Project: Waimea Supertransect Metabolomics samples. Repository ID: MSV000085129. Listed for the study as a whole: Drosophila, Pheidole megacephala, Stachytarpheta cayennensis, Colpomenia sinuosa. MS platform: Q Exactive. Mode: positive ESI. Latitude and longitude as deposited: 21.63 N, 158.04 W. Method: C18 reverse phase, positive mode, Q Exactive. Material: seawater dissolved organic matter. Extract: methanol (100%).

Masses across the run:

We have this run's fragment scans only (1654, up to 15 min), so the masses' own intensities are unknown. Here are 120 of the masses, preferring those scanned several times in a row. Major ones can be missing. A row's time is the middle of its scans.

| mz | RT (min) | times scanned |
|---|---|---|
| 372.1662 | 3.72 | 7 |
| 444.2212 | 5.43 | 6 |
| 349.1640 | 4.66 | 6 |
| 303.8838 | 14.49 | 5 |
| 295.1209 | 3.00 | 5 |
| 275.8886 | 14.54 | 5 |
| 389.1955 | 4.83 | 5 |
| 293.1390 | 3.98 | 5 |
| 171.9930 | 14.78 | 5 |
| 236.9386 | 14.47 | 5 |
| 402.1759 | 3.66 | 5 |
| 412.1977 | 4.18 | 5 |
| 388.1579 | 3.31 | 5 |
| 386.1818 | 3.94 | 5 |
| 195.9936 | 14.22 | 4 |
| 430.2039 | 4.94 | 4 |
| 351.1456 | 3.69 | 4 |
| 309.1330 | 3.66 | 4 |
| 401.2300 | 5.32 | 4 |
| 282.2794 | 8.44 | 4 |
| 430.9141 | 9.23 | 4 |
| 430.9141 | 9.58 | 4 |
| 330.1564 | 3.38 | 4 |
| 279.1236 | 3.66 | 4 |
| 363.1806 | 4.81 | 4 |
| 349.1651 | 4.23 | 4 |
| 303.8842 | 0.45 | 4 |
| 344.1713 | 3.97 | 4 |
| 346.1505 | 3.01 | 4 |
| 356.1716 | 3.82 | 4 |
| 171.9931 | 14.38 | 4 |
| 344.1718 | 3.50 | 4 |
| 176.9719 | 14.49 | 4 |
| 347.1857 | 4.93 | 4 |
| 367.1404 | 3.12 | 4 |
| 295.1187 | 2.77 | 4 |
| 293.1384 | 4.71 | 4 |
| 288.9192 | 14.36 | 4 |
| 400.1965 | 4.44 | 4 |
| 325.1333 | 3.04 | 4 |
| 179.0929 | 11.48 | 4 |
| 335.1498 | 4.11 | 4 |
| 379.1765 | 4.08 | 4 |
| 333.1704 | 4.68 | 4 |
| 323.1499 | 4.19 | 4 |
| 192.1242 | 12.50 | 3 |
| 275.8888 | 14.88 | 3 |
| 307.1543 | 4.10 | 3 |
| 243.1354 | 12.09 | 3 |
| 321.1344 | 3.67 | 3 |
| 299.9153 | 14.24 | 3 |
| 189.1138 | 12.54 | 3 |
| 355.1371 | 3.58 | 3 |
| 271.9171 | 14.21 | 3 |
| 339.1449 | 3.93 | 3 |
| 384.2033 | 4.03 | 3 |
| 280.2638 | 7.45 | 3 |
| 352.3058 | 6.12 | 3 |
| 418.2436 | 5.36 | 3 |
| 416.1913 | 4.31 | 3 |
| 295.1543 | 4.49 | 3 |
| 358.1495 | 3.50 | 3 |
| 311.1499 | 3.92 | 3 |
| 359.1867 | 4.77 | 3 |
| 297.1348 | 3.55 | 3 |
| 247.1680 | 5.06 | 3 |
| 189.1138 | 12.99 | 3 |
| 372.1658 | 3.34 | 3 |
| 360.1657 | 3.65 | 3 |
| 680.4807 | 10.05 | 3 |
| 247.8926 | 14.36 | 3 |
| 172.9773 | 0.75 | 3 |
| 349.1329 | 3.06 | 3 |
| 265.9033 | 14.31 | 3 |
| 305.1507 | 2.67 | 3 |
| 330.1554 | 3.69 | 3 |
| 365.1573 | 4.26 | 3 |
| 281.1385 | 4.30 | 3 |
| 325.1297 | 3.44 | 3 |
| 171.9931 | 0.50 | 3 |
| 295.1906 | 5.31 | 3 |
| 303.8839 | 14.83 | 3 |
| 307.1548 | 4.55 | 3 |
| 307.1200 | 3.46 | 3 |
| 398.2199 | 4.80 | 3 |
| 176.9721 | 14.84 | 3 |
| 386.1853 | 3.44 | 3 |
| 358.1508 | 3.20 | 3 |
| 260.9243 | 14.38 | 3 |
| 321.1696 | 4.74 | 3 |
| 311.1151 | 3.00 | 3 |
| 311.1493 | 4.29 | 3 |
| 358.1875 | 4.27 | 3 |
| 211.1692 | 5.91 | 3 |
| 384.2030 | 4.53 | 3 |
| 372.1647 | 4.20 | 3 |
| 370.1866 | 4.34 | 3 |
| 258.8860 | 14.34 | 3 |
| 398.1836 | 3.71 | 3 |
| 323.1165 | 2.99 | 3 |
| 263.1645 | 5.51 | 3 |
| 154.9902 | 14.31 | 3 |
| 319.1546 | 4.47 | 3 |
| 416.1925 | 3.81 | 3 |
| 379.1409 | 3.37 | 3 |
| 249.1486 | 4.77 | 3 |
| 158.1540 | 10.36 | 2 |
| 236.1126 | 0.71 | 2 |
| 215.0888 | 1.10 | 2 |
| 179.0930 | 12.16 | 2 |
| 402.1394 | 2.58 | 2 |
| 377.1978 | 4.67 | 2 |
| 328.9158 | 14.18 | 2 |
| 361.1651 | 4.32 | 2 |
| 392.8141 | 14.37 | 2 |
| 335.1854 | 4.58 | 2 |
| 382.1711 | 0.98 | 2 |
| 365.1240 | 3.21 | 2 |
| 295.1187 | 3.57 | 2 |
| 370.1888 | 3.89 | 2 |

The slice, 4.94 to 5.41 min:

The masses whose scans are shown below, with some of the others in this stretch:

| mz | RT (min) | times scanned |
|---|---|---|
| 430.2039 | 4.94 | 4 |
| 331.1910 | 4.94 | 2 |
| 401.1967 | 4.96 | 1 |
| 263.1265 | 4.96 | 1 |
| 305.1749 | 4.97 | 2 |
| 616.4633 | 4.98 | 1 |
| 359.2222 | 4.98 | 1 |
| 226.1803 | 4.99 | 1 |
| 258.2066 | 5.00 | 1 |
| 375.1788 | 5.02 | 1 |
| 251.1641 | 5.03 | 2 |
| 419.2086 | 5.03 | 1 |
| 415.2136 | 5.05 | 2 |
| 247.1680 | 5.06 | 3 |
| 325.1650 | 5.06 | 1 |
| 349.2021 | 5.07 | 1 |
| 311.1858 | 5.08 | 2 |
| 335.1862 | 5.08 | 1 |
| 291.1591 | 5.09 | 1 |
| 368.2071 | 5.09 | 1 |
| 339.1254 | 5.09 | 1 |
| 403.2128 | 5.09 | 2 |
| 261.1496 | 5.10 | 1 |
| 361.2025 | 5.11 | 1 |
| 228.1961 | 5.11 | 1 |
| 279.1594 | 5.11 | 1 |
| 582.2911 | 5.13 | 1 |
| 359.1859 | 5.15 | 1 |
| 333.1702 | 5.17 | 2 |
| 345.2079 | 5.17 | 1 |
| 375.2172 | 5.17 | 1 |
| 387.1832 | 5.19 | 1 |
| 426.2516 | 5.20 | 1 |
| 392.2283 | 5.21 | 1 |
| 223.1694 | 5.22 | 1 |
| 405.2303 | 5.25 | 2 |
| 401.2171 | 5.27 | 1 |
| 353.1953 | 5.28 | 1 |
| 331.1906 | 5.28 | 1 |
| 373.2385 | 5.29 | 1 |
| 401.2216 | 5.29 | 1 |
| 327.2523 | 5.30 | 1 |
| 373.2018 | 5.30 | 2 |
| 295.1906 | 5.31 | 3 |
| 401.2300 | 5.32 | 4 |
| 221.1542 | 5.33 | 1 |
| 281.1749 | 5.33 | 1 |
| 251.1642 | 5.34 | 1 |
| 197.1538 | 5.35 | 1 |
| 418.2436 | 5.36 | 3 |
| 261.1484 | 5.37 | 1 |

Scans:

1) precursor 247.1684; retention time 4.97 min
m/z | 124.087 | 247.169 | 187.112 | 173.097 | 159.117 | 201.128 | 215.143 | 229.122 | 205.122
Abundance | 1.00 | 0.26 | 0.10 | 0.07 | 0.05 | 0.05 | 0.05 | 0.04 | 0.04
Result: The ion is C16H23O2+.

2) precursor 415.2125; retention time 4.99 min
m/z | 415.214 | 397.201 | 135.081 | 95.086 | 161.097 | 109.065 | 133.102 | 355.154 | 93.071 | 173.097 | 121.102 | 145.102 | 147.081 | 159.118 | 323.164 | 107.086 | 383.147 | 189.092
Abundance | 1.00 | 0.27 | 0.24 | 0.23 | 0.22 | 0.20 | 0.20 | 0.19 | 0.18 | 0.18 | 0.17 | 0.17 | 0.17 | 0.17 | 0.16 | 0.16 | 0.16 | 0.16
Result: Best ion formula, uncertain: C24H31O6+.

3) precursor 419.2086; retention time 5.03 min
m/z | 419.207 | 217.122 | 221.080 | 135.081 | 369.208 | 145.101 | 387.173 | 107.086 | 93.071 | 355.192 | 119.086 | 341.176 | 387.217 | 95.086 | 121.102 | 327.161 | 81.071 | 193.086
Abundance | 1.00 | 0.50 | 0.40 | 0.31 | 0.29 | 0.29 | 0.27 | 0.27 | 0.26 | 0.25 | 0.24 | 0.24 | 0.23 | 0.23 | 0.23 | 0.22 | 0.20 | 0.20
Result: Best ion formula, uncertain: C23H31O7+. This scan alone may not settle the call.

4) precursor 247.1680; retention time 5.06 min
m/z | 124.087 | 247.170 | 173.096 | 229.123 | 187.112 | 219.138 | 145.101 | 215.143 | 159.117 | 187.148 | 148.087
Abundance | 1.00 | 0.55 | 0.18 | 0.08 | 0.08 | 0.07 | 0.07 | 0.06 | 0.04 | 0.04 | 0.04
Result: The ion is C16H23O2+.

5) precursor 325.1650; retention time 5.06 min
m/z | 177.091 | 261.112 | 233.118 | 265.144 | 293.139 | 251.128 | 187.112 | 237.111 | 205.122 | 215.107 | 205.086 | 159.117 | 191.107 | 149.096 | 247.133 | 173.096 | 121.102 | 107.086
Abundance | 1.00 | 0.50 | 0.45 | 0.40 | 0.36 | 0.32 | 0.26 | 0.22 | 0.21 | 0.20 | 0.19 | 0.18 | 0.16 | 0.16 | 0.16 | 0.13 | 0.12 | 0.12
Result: Reads as calcium adduct ion (CaC14H30O4Na+).

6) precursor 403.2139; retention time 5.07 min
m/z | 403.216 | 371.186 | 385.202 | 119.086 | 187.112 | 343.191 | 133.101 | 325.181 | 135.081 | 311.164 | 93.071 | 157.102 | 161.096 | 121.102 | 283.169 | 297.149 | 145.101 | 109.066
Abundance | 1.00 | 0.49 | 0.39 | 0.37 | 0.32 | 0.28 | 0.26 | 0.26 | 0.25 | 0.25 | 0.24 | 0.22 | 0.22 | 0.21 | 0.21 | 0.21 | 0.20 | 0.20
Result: Best ion formula, uncertain: C23H31O6+.
Chance of each structure for C23H30O6 [M+H]+: Cortisone acetate, CC(=O)OCC(=O)C1(O)CCC2C3CCC4=CC(=O)CCC4(C)C3C(=O)CC21C, p=0.10; CC(=O)OCC(=O)C1CCC2C3CCC4=CC(=O)CCC4(C)C3C(O)CC12C=O, p=0.03; none of these, p=0.87

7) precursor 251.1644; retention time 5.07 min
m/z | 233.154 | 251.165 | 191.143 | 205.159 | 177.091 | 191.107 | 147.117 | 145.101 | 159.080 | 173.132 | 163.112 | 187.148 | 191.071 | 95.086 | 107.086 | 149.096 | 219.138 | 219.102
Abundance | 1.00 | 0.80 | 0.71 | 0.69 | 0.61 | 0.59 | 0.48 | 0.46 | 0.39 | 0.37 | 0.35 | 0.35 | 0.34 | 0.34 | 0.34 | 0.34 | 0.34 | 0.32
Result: Ion C15H23O3+, likely [M+H]+ of C15H22O3; structure open.

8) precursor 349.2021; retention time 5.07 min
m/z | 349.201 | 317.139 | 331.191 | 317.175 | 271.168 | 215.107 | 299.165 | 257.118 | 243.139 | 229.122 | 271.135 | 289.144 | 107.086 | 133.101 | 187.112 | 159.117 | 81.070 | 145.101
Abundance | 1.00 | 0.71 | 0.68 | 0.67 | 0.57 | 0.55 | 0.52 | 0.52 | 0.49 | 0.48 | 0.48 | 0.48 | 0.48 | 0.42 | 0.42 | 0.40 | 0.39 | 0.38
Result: Precursor loses H2O to 331.191, CH4O to 317.175. Ion C20H29O5+, likely [M+H]+ of C20H28O5; structure open.

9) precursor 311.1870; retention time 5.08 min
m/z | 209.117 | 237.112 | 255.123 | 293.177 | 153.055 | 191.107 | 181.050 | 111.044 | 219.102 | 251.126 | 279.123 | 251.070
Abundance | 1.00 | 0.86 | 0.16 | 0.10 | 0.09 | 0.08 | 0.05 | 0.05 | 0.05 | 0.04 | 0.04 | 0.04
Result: Ion C17H27O5+, likely [M+H]+ of C17H26O5; structure open.

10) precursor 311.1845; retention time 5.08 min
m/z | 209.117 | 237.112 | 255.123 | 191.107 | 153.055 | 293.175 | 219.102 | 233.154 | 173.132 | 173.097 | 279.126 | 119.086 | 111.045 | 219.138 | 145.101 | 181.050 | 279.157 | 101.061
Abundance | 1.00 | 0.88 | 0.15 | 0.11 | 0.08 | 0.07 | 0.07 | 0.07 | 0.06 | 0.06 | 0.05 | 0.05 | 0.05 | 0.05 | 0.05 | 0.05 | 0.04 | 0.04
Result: Precursor loses C4H8 to 255.123. Ion C17H27O5+, likely [M+H]+ of C17H26O5; structure open.

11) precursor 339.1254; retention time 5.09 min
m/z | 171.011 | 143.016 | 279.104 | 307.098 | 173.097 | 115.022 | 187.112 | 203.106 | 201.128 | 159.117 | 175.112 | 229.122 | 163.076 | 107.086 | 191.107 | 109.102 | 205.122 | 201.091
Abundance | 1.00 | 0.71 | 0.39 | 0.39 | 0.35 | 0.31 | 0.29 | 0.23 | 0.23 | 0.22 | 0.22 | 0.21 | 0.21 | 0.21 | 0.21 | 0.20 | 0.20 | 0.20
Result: Precursor loses C2H4O2 to 279.104. Best ion formula, uncertain: C20H19O5+. This scan alone may not settle the call.
Chance of each structure: Methyl tanshinonate, COC(=O)C1(C)CCCc2c1ccc1c2C(=O)C(=O)c2c(C)coc2-1 as [M+H]+, p=0.12; COC(=O)c1cc(C)c2c3c1C(=O)CC14C(=O)OC(CC1C)C(C2)C34O as [M+H-H2O]+, p=0.05; none of these, p=0.83

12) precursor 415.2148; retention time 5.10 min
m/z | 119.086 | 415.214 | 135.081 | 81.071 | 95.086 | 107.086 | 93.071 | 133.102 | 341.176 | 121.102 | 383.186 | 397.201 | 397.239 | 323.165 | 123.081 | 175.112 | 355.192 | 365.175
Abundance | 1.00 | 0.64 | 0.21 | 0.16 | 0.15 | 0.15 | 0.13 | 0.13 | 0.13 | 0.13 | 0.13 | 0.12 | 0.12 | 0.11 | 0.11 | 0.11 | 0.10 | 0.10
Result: By mass alone: 119.086 C9H11+, 107.086 C8H11+, 95.086 C7H11+, 93.071 C7H9+, 81.071 C6H9+.

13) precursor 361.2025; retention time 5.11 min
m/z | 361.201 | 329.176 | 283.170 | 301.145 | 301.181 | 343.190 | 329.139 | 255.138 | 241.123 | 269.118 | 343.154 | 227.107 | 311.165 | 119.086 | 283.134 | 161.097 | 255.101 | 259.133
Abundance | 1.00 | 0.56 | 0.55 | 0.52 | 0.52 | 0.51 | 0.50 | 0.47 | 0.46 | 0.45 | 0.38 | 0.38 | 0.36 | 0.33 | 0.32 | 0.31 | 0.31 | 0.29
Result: Precursor loses CH4O to 329.176. Ion C21H29O5+, likely [M+H]+ of C21H28O5; structure open.
Chance of each structure for C21H28O5 [M+H]+: sarcrassin E, COC(=O)C1=CC=C(C(C)C)CCC2=CCCC(C)(OC2=O)C(=O)CC1, p=0.20; none of these, p=0.80

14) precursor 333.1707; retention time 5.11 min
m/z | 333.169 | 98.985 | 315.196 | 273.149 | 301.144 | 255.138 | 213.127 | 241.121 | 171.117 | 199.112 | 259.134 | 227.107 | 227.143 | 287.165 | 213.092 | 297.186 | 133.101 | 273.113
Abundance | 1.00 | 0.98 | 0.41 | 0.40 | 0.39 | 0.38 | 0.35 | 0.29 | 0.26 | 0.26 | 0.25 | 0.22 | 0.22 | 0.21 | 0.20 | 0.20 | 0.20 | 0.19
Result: Precursor loses CH2O2 to 287.165, C2H4O2 to 273.149, C6H10O5 to 171.117. The ion is C19H25O5+.

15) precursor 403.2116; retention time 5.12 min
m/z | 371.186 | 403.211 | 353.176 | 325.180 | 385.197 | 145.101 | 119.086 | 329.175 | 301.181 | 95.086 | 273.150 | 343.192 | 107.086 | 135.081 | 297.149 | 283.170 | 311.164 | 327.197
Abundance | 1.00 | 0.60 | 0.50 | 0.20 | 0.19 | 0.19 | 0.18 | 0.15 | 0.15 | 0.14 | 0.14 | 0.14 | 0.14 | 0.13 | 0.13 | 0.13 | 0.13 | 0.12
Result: Precursor loses CH4O to 371.186, C2H4O2 to 343.192. The ion is C23H31O6+. This scan alone may not settle the call.

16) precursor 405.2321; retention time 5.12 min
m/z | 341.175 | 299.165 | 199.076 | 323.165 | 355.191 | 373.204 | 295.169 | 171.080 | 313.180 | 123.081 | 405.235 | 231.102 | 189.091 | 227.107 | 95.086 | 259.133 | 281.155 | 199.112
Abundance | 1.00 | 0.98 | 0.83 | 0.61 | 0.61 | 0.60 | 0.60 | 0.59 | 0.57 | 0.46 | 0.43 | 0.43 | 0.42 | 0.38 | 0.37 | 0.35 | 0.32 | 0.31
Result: By mass alone: 95.086 C7H11+.

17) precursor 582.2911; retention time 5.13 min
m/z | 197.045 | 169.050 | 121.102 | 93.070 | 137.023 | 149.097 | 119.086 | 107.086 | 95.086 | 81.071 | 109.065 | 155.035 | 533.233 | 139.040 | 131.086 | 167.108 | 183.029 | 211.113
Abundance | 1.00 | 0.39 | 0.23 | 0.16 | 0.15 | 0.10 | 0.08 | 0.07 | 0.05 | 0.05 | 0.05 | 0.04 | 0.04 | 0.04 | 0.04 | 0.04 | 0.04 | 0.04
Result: Ion C29H44NO11+, likely [M+NH4]+ of C29H40O11; structure open.

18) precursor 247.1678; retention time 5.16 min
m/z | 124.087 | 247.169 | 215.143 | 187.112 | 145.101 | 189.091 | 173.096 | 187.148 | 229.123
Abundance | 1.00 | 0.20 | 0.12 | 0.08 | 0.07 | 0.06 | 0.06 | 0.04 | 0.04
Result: Precursor loses CH4O to 215.143. The ion is C16H23O2+.

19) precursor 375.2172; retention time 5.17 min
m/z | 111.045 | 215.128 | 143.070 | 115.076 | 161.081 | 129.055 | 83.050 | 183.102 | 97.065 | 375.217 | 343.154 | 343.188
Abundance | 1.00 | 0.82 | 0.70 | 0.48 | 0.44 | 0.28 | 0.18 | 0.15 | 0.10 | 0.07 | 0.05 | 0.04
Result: Best ion formula, uncertain: C22H31O5+. This scan alone may not settle the call.

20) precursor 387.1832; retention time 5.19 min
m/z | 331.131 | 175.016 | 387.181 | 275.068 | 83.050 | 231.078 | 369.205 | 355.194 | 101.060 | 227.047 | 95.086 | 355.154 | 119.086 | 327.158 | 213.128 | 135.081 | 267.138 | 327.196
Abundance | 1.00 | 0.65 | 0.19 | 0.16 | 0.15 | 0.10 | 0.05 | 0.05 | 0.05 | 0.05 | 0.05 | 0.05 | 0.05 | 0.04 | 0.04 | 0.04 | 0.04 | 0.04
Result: By mass alone: 101.060 C5H9O2+, 83.050 C5H7O+.

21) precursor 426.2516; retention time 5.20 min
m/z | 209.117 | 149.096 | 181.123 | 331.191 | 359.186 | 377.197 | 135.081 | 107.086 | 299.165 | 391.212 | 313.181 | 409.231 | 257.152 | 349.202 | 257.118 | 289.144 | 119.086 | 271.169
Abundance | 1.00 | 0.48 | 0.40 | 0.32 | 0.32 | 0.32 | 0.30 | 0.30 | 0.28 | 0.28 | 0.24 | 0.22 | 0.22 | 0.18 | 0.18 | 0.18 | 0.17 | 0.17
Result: Best ion formula, uncertain: C22H36NO7+. This scan alone may not settle the call.

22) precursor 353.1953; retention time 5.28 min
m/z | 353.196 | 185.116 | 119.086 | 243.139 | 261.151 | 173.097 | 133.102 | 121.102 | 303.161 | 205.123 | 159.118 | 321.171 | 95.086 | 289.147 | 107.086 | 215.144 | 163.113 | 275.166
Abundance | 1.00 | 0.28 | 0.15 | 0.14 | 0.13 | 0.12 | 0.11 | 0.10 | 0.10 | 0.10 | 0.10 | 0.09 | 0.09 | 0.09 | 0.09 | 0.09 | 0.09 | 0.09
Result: Precursor loses CH4O to 321.171. Ion C19H29O6+, likely [M+H]+ of C19H28O6; structure open.

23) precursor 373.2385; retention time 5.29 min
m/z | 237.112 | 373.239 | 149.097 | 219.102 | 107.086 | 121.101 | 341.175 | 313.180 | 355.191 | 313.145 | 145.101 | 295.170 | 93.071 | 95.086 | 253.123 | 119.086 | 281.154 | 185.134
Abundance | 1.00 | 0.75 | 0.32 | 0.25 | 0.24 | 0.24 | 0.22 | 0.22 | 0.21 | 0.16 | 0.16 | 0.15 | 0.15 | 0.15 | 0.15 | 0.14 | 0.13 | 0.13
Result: Best ion formula, uncertain: C23H33O4+.

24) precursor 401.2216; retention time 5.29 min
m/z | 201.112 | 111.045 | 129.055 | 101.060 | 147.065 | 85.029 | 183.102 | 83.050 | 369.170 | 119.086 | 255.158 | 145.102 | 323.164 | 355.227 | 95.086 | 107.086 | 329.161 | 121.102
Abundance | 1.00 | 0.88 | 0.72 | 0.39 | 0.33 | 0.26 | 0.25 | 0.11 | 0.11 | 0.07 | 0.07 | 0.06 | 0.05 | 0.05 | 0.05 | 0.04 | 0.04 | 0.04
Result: Possibly a dimer of the ion at 201.112. By mass alone: 145.102 C11H13+, 119.086 C9H11+, 95.086 C7H11+, 85.029 C4H5O2+, 83.050 C5H7O+.

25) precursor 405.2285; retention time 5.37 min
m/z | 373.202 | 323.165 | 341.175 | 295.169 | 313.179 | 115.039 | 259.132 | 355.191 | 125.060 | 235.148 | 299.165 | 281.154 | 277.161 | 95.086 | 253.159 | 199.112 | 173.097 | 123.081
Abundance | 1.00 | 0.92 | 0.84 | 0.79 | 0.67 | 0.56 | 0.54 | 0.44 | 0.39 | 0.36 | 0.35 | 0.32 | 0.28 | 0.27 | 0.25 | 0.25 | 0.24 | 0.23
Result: Precursor loses CH4O to 373.202. Best ion formula, uncertain: C23H33O6+. This ion alone may not settle the call.

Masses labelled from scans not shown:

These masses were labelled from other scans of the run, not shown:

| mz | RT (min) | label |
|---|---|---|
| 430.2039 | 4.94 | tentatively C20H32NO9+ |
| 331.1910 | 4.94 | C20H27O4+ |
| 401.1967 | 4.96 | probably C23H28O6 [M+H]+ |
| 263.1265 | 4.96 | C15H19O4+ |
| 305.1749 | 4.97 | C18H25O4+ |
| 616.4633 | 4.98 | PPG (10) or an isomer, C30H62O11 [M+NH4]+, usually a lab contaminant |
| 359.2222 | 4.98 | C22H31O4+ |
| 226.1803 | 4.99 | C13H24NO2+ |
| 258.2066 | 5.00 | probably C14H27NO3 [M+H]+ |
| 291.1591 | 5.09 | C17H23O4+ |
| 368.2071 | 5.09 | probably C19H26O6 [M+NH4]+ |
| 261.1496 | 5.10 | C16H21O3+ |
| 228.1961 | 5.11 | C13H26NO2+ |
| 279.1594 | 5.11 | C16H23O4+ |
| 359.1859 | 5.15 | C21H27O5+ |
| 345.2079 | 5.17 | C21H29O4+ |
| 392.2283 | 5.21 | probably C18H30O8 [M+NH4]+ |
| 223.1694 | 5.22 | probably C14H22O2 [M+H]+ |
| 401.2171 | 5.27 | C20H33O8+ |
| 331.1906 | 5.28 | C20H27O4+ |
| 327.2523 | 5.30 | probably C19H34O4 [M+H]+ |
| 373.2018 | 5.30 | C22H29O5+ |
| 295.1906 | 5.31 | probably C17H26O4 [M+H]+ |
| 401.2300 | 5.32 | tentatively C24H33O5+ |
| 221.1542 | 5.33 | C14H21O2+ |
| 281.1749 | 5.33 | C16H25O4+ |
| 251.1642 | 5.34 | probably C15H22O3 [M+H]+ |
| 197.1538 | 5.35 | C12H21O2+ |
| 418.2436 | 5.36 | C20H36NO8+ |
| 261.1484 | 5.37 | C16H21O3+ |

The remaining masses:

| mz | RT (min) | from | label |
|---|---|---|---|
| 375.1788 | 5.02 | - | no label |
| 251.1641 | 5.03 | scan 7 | probably C15H22O3 [M+H]+ |
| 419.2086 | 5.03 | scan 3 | tentatively C23H31O7+ |
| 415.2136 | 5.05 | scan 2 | tentatively C24H31O6+ |
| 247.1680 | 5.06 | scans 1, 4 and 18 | probably C16H23O2+ |
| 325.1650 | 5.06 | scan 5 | probably a calcium adduct ion |
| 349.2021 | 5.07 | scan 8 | probably C20H28O5 [M+H]+ |
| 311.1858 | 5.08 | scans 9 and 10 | probably C17H26O5 [M+H]+ |
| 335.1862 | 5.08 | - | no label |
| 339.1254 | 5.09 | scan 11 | tentatively C20H19O5+ |
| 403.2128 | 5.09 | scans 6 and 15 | tentatively C23H31O6+ |
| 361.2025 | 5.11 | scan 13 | probably C21H28O5 [M+H]+ |
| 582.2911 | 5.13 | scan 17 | probably C29H40O11 [M+NH4]+ |
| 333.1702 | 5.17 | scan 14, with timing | probably [M+H-H2O]+ of the molecule that gives 368.2071 (C19H26O6) |
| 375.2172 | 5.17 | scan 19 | tentatively C22H31O5+ |
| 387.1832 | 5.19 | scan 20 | no label |
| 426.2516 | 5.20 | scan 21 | tentatively C22H36NO7+ |
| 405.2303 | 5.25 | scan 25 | tentatively C23H33O6+ |
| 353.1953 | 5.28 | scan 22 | probably C19H28O6 [M+H]+ |
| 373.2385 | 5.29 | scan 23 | tentatively C23H33O4+ |
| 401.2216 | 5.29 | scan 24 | no label |

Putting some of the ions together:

- At 5.09 min, 2 masses probably come from one molecule, C19H26O6: 368.2071 [M+NH4]+ and 333.1702 [M+H-H2O]+.